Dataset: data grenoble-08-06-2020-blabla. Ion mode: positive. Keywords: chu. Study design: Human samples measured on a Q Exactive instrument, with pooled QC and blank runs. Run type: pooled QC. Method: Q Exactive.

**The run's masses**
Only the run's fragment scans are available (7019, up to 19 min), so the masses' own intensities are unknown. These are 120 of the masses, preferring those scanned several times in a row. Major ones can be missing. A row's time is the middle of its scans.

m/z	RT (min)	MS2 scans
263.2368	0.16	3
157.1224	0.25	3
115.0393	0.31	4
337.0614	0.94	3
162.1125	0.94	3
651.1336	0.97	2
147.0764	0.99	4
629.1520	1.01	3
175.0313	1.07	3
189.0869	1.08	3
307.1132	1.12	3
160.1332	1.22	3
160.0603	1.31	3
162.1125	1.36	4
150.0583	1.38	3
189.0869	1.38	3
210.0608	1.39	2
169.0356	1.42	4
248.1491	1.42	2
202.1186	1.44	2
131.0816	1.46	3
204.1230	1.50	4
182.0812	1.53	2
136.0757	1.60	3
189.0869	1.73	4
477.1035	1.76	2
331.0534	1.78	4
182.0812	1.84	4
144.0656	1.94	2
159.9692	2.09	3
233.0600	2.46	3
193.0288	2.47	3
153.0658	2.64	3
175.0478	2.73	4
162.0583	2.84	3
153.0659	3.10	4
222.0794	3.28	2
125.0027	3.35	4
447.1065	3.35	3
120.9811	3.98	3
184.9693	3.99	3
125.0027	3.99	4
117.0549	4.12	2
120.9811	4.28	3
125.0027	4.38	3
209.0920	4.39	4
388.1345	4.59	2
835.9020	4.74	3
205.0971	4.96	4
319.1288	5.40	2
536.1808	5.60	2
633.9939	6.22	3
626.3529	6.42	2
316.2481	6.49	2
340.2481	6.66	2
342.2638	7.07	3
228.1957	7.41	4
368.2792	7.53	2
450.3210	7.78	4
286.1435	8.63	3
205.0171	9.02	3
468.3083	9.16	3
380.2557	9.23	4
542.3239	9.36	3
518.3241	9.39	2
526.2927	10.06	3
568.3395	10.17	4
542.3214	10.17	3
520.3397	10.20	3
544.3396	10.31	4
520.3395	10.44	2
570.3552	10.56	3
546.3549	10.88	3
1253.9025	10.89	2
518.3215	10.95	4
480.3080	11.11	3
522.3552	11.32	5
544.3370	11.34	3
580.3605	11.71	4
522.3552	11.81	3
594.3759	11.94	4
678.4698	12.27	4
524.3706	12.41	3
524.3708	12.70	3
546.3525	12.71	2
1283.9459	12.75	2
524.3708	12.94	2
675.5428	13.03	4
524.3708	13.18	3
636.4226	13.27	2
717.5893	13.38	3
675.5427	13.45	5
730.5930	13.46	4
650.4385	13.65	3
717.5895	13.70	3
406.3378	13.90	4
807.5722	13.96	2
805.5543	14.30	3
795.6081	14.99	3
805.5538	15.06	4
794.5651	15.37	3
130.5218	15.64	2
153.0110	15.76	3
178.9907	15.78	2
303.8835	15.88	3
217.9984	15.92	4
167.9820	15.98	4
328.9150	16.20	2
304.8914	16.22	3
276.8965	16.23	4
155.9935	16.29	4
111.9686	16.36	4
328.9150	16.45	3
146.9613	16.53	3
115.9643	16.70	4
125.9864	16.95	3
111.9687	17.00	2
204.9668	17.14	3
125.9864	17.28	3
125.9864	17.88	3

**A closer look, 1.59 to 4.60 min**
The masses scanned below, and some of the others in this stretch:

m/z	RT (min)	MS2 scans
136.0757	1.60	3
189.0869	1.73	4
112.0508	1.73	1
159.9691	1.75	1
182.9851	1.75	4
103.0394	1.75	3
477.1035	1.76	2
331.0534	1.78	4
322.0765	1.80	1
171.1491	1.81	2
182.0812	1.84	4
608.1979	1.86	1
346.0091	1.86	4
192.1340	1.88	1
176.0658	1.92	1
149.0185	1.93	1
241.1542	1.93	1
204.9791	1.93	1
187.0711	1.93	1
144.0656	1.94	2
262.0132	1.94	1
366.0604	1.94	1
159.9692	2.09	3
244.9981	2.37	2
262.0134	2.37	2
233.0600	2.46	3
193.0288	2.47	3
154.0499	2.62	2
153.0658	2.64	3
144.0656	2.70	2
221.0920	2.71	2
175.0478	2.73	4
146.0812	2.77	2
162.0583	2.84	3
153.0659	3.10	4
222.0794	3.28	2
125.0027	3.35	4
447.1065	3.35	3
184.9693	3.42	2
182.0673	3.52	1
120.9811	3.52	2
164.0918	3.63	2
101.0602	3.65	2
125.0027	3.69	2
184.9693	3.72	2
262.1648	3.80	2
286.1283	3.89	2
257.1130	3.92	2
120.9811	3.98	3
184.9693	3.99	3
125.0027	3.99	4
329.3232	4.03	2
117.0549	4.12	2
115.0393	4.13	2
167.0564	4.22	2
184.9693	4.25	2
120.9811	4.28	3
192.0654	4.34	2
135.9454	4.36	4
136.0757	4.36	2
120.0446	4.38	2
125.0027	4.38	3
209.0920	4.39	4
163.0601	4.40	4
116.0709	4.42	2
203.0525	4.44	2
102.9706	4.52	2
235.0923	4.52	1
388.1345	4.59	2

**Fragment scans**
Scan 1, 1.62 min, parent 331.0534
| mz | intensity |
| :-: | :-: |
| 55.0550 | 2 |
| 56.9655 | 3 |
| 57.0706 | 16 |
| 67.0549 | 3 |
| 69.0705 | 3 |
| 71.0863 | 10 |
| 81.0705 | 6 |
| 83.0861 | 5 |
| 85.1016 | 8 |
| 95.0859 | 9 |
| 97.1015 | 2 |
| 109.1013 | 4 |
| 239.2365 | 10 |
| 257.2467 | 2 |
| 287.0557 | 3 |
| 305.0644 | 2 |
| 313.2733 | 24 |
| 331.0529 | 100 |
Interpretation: Ion formula C10H16KN2O8+; adduct and structure open. Estimated probability 0.96. Class: Carboxylic acids and derivatives. This ion alone may not settle the call.
Annotated peaks:
55.0550 C4H7+
57.0706 C4H9+
67.0549 C5H7+
69.0705 C5H9+
71.0863 C5H11+
81.0705 C6H9+
83.0861 C6H11+
85.1016 C6H13+
95.0859 C7H11+
97.1015 C7H13+
109.1013 C8H13+
331.0529 C10H16KN2O8+ (precursor)

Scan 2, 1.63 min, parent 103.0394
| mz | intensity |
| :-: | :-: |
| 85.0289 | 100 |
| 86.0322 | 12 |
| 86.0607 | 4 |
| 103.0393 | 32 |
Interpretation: Best ion formula, uncertain: C4H7O3+. Estimated probability 0.58.
Annotated peaks:
85.0289 C4H5O2+
103.0393 C4H7O3+ (precursor)

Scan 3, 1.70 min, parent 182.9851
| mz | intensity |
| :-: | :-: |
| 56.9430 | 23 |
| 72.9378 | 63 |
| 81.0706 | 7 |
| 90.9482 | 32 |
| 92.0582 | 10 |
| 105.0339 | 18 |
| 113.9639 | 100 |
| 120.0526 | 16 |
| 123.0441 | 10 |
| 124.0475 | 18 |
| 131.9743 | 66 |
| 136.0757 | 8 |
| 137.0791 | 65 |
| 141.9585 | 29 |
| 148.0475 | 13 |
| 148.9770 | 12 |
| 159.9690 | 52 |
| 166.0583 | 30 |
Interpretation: Likely inorganic or metal-containing ion. A better scan would help confirm this. Estimated probability 0.78.

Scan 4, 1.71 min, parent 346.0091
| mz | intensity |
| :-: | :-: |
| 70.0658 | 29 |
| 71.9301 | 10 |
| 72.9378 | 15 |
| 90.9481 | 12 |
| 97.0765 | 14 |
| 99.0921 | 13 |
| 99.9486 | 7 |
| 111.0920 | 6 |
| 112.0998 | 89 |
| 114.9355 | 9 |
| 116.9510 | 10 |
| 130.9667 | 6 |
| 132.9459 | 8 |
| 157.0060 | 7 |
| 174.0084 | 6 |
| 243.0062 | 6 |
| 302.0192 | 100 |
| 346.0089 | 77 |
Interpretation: Likely iron adduct ion: FeC10H14N2O8+. Estimated probability 0.67.

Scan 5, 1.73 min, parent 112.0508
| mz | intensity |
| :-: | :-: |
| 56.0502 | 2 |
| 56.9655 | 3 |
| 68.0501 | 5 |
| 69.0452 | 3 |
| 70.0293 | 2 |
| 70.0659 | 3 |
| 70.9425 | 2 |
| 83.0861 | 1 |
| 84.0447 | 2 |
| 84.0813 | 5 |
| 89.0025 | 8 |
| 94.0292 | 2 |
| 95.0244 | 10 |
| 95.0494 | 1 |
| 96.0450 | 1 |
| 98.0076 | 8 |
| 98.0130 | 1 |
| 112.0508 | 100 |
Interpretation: Ion C4H6N3O+, likely [M+H]+ of C4H5N3O; structure open.

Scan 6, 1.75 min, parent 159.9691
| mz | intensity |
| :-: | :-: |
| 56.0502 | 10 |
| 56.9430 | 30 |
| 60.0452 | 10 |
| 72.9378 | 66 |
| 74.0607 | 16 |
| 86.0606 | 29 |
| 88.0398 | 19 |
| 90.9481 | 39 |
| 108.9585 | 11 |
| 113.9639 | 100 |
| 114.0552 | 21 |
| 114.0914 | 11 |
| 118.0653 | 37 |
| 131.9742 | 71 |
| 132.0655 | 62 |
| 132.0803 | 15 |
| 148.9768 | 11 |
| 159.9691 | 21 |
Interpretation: Likely inorganic or metal-containing ion. Estimated probability 0.80.

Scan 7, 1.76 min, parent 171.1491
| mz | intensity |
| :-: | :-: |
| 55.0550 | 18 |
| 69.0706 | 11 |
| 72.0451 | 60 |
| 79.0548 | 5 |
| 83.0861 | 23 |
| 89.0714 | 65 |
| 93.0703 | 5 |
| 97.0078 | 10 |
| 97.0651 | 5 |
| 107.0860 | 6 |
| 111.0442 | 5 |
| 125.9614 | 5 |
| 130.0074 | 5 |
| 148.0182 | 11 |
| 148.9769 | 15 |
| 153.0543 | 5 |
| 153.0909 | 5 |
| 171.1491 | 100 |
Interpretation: Ion C9H19N2O+, likely [M+H]+ of C9H18N2O; structure open. Estimated probability 0.88.
Ranked candidates for C9H18N2O [M+H]+:
47% 3-Cyclohexyl-1,1-dimethylurea, CN(C)C(=O)NC1CCCCC1
53% something else
Annotated peaks:
55.0550 C4H7+
69.0706 C5H9+
72.0451 C3H6NO+
79.0548 C6H7+
83.0861 C6H11+
89.0714 C3H9N2O+
93.0703 C7H9+
97.0651 C6H9O+
107.0860 C8H11+
171.1491 C9H19N2O+ (precursor)

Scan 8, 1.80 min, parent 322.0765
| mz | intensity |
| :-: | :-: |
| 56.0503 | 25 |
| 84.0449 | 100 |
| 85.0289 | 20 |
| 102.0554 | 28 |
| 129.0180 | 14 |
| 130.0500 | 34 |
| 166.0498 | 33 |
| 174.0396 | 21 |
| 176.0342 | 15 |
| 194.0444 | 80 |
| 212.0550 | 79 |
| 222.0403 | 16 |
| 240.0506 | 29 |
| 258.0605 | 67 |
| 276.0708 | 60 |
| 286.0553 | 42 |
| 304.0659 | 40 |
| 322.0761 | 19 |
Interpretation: Ion C11H16NO10+, likely [M+H]+ of C11H15NO10; structure open.

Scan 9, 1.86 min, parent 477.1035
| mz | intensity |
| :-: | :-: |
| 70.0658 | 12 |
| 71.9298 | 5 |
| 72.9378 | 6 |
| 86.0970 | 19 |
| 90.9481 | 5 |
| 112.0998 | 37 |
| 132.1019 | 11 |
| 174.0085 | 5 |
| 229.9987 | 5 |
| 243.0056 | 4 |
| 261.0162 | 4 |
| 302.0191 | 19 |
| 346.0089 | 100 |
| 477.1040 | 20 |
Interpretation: Likely iron adduct ion: FeC16H27N3O10+. Estimated probability 0.51.

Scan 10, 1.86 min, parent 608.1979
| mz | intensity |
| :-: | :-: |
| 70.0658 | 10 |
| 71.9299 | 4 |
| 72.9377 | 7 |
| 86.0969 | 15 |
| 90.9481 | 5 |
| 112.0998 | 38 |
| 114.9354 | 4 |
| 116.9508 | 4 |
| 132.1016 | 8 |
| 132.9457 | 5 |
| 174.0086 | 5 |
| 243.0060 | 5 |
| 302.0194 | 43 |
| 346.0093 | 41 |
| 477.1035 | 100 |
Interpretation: Low-mass fragments fit 86.0969 C5H12N+, 70.0658 C4H8N+.

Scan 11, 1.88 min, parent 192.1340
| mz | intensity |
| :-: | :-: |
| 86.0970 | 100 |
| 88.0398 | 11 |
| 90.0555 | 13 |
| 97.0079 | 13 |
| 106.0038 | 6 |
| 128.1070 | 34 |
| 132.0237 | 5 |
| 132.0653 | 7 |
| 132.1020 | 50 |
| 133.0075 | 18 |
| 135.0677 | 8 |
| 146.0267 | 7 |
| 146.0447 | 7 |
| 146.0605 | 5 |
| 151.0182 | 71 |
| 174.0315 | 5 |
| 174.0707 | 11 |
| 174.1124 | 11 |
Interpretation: Ion formula C7H18N3O3+; adduct and structure open. Estimated probability 0.96. Class: Carboxylic acids and derivatives. A better scan would help confirm this.
Ranked candidates for C7H14N2O3 [M+NH4]+:
15% CC(C)CC(NC(N)=O)C(=O)O
85% something else
Annotated peaks:
86.0970 C5H12N+
88.0398 C3H6NO2+
90.0555 C3H8NO2+
132.0653 C5H10NO3+
132.1020 C6H14NO2+

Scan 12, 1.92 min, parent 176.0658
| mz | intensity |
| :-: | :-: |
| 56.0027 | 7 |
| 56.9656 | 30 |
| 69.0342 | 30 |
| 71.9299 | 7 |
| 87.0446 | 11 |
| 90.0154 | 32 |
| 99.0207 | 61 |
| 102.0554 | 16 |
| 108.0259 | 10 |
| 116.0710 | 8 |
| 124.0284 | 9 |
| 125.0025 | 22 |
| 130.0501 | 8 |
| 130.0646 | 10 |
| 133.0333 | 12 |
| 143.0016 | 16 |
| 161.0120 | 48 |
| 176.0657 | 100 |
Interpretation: Low-mass fragments fit 130.0501 C5H8NO3+, 102.0554 C4H8NO2+.

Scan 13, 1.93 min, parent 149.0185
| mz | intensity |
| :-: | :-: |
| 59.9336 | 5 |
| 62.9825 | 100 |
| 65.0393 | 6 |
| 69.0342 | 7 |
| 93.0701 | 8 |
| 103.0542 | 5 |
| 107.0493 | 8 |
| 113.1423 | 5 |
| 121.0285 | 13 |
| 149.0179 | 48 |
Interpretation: Likely inorganic or metal-containing ion. A better scan would help confirm this. Estimated probability 0.78.

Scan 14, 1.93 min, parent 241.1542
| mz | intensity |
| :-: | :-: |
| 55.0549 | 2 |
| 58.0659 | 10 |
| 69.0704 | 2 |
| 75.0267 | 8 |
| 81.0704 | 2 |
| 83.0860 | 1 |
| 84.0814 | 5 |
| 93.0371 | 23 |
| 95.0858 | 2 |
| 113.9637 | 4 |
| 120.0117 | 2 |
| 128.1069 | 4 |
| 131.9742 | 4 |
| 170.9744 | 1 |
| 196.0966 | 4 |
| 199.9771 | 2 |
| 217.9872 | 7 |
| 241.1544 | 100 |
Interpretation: Best ion formula, uncertain: C12H21N2O3+. The call may need more than this one scan.

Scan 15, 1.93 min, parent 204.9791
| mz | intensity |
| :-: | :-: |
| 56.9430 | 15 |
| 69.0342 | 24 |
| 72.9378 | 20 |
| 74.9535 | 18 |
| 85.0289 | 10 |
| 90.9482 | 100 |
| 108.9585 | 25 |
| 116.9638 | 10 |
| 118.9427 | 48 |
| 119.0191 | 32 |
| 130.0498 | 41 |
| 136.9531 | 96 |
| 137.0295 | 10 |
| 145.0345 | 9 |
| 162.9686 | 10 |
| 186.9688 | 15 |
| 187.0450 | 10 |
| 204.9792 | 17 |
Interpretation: Likely inorganic or metal-containing ion. Estimated probability 0.80.

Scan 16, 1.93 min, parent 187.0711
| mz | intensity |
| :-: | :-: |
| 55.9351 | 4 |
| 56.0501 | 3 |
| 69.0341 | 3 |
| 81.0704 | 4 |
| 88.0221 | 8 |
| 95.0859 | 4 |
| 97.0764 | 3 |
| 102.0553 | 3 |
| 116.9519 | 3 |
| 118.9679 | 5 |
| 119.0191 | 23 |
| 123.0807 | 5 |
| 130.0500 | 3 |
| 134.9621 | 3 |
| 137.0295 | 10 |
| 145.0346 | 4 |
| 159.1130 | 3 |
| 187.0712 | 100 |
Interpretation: Best ion formula, uncertain: C7H11N2O4+. The call may need more than this one scan.

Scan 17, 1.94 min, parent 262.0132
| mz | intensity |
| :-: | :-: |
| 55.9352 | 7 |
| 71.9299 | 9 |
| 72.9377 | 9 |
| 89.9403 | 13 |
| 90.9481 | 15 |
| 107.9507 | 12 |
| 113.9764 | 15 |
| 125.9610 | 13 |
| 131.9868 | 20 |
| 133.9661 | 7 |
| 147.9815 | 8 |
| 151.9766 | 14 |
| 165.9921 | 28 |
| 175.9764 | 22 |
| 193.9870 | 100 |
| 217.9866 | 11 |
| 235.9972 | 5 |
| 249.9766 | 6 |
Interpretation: Likely inorganic or metal-containing ion. Estimated probability 0.80.

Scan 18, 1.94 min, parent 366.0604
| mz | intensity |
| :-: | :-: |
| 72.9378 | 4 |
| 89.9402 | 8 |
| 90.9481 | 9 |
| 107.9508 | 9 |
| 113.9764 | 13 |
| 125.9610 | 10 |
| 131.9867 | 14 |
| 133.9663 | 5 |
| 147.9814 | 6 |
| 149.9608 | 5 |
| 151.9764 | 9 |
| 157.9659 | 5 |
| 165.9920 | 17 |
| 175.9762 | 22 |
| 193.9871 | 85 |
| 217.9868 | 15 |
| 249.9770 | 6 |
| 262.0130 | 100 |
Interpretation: Likely inorganic or metal-containing ion. Estimated probability 0.80.

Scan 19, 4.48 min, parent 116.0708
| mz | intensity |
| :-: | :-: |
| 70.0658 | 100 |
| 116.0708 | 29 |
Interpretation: [M+H]+ of C5H9NO2, probably Proline, O=C(O)C1CCCN1. Estimated probability 0.75. Class: Carboxylic acids and derivatives.
Ranked candidates for C5H9NO2 [M+H]+:
75% Proline, O=C(O)C1CCCN1
25% something else
Annotated peaks:
70.0658 C4H8N+ pyrrolinium (proline/pyrrolidine immonium)
116.0708 C5H10NO2+ (precursor)

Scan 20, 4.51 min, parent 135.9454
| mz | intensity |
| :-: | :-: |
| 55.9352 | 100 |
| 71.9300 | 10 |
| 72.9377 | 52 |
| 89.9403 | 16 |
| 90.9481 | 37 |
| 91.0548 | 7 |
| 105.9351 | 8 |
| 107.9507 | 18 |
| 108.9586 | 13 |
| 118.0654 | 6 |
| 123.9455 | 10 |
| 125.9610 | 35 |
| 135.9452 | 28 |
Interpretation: Likely inorganic or metal-containing ion. Estimated probability 0.80.

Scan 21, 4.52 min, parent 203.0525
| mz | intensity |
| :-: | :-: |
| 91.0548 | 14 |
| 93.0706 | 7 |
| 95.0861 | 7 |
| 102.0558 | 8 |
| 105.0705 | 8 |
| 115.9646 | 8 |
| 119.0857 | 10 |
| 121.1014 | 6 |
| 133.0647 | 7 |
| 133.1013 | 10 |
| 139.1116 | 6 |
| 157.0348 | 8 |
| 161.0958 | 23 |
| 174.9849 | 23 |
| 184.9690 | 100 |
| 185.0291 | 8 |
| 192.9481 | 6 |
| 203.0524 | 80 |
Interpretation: Likely calcium adduct ion: CaC6H15N2OS+. Estimated probability 0.51.

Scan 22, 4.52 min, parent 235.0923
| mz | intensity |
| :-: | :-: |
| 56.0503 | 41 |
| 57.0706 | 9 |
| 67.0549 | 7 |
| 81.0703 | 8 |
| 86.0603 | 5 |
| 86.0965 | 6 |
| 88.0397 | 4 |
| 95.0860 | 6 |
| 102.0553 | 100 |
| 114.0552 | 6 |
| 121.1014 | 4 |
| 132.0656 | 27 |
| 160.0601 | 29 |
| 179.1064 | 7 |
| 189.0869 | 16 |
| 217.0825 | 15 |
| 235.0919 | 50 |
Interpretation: Tentatively Ethylenediaminetriacetic acid, O=C(O)CNCCN(CC(=O)O)CC(=O)O (C8H14N2O6, [M+H]+). Estimated probability 0.69. Class: Carboxylic acids and derivatives.
Ranked candidates for C8H14N2O6 [M+H]+:
69% Ethylenediaminetriacetic acid, O=C(O)CNCCN(CC(=O)O)CC(=O)O
31% something else
Annotated peaks:
56.0503 C3H6N+
57.0706 C4H9+
67.0549 C5H7+
81.0703 C6H9+
86.0603 C4H8NO+
86.0965 C5H12N+
88.0397 C3H6NO2+
95.0860 C7H11+
102.0553 C4H8NO2+
114.0552 C5H8NO2+
132.0656 C5H10NO3+
160.0601 C6H10NO4+
189.0869 C7H13N2O4+
217.0825 C8H13N2O5+
235.0919 C8H15N2O6+ (precursor)

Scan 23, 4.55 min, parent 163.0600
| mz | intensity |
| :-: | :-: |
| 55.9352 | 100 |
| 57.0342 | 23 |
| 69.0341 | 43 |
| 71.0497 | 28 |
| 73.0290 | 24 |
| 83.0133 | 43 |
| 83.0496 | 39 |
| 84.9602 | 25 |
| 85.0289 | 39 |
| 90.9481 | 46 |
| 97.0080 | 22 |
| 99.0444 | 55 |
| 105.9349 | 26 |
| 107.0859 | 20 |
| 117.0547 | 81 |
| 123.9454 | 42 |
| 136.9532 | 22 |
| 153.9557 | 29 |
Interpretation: Ion formula C6H11O5+; adduct and structure open. Estimated probability 1.00.
Annotated peaks:
57.0342 C3H5O+
69.0341 C4H5O+
71.0497 C4H7O+
73.0290 C3H5O2+
83.0133 C4H3O2+
83.0496 C5H7O+
85.0289 C4H5O2+
99.0444 C5H7O2+
117.0547 C5H9O3+

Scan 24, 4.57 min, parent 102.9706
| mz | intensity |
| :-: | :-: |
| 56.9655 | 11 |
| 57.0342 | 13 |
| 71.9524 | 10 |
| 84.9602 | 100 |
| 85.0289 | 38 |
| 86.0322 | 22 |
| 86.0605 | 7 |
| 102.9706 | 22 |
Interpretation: Mass differences fit H2O to 84.9602, CH2O2 to 56.9655.

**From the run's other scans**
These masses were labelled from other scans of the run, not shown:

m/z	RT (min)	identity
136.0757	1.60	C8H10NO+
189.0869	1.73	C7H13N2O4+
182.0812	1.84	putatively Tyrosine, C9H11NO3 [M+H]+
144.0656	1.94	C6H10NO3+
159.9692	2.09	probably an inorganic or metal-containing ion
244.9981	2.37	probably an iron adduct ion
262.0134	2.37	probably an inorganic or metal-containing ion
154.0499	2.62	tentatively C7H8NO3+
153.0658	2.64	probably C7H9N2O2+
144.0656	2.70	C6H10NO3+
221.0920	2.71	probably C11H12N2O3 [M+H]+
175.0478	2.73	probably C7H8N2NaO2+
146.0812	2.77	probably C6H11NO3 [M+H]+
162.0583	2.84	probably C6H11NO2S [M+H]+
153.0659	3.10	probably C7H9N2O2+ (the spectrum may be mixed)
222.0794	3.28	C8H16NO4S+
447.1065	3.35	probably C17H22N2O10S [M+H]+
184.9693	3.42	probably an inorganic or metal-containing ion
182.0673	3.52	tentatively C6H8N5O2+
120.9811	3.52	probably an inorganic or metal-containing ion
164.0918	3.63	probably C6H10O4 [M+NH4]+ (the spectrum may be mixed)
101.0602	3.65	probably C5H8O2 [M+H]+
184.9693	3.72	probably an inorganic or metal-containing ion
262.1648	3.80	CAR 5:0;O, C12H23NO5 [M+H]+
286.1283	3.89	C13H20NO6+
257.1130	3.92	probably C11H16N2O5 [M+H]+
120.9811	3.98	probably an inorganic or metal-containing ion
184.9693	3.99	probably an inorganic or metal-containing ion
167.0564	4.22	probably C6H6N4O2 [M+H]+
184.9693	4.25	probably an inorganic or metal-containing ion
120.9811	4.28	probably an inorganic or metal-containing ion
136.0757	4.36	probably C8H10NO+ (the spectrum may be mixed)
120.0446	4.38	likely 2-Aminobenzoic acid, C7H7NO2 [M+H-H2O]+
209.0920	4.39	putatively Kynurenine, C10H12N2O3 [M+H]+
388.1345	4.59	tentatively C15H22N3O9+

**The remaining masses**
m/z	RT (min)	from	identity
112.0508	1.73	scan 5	probably C4H5N3O [M+H]+
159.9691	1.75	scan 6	probably an inorganic or metal-containing ion
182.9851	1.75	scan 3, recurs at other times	probably an inorganic or metal-containing ion (perhaps background, or a peak's tail)
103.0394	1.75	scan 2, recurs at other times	tentatively C4H7O3+ (perhaps background, or a peak's tail)
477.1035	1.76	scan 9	probably an iron adduct ion
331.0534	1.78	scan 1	probably C10H16KN2O8+
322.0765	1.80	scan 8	probably C11H15NO10 [M+H]+
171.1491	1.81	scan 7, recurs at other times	probably C9H18N2O [M+H]+ (perhaps background, or a peak's tail)
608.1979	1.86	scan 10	unknown
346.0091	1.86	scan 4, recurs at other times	probably an iron adduct ion (perhaps background, or a peak's tail)
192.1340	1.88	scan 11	probably C7H18N3O3+
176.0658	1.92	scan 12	unknown
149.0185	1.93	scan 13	probably an inorganic or metal-containing ion
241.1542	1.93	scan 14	tentatively C12H21N2O3+
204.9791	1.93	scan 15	probably an inorganic or metal-containing ion
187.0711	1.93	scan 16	tentatively C7H11N2O4+
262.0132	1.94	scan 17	probably an inorganic or metal-containing ion
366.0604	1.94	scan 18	probably an inorganic or metal-containing ion
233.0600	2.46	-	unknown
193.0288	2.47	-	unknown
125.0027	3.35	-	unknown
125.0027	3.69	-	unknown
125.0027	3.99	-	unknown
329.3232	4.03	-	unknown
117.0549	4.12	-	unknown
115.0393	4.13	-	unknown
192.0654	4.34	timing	probably [M+H-NH3]+ of the molecule that gives 209.0920 (putatively Kynurenine)
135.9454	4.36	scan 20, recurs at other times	probably an inorganic or metal-containing ion (perhaps background, or a peak's tail)
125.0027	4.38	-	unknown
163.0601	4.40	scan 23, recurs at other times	C6H11O5+ (perhaps background, or a peak's tail)
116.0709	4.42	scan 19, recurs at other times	likely Proline, C5H9NO2 [M+H]+ (perhaps background, or a peak's tail)
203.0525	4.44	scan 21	probably a calcium adduct ion
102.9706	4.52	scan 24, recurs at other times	unknown (perhaps background, or a peak's tail)
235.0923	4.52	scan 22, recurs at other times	tentatively Ethylenediaminetriacetic acid, C8H14N2O6 [M+H]+ (perhaps background, or a peak's tail)

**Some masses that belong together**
- At 4.39 min, 2 masses probably come from one molecule, putatively Kynurenine (C10H12N2O3): 209.0920 [M+H]+ and 192.0654 [M+H-NH3]+.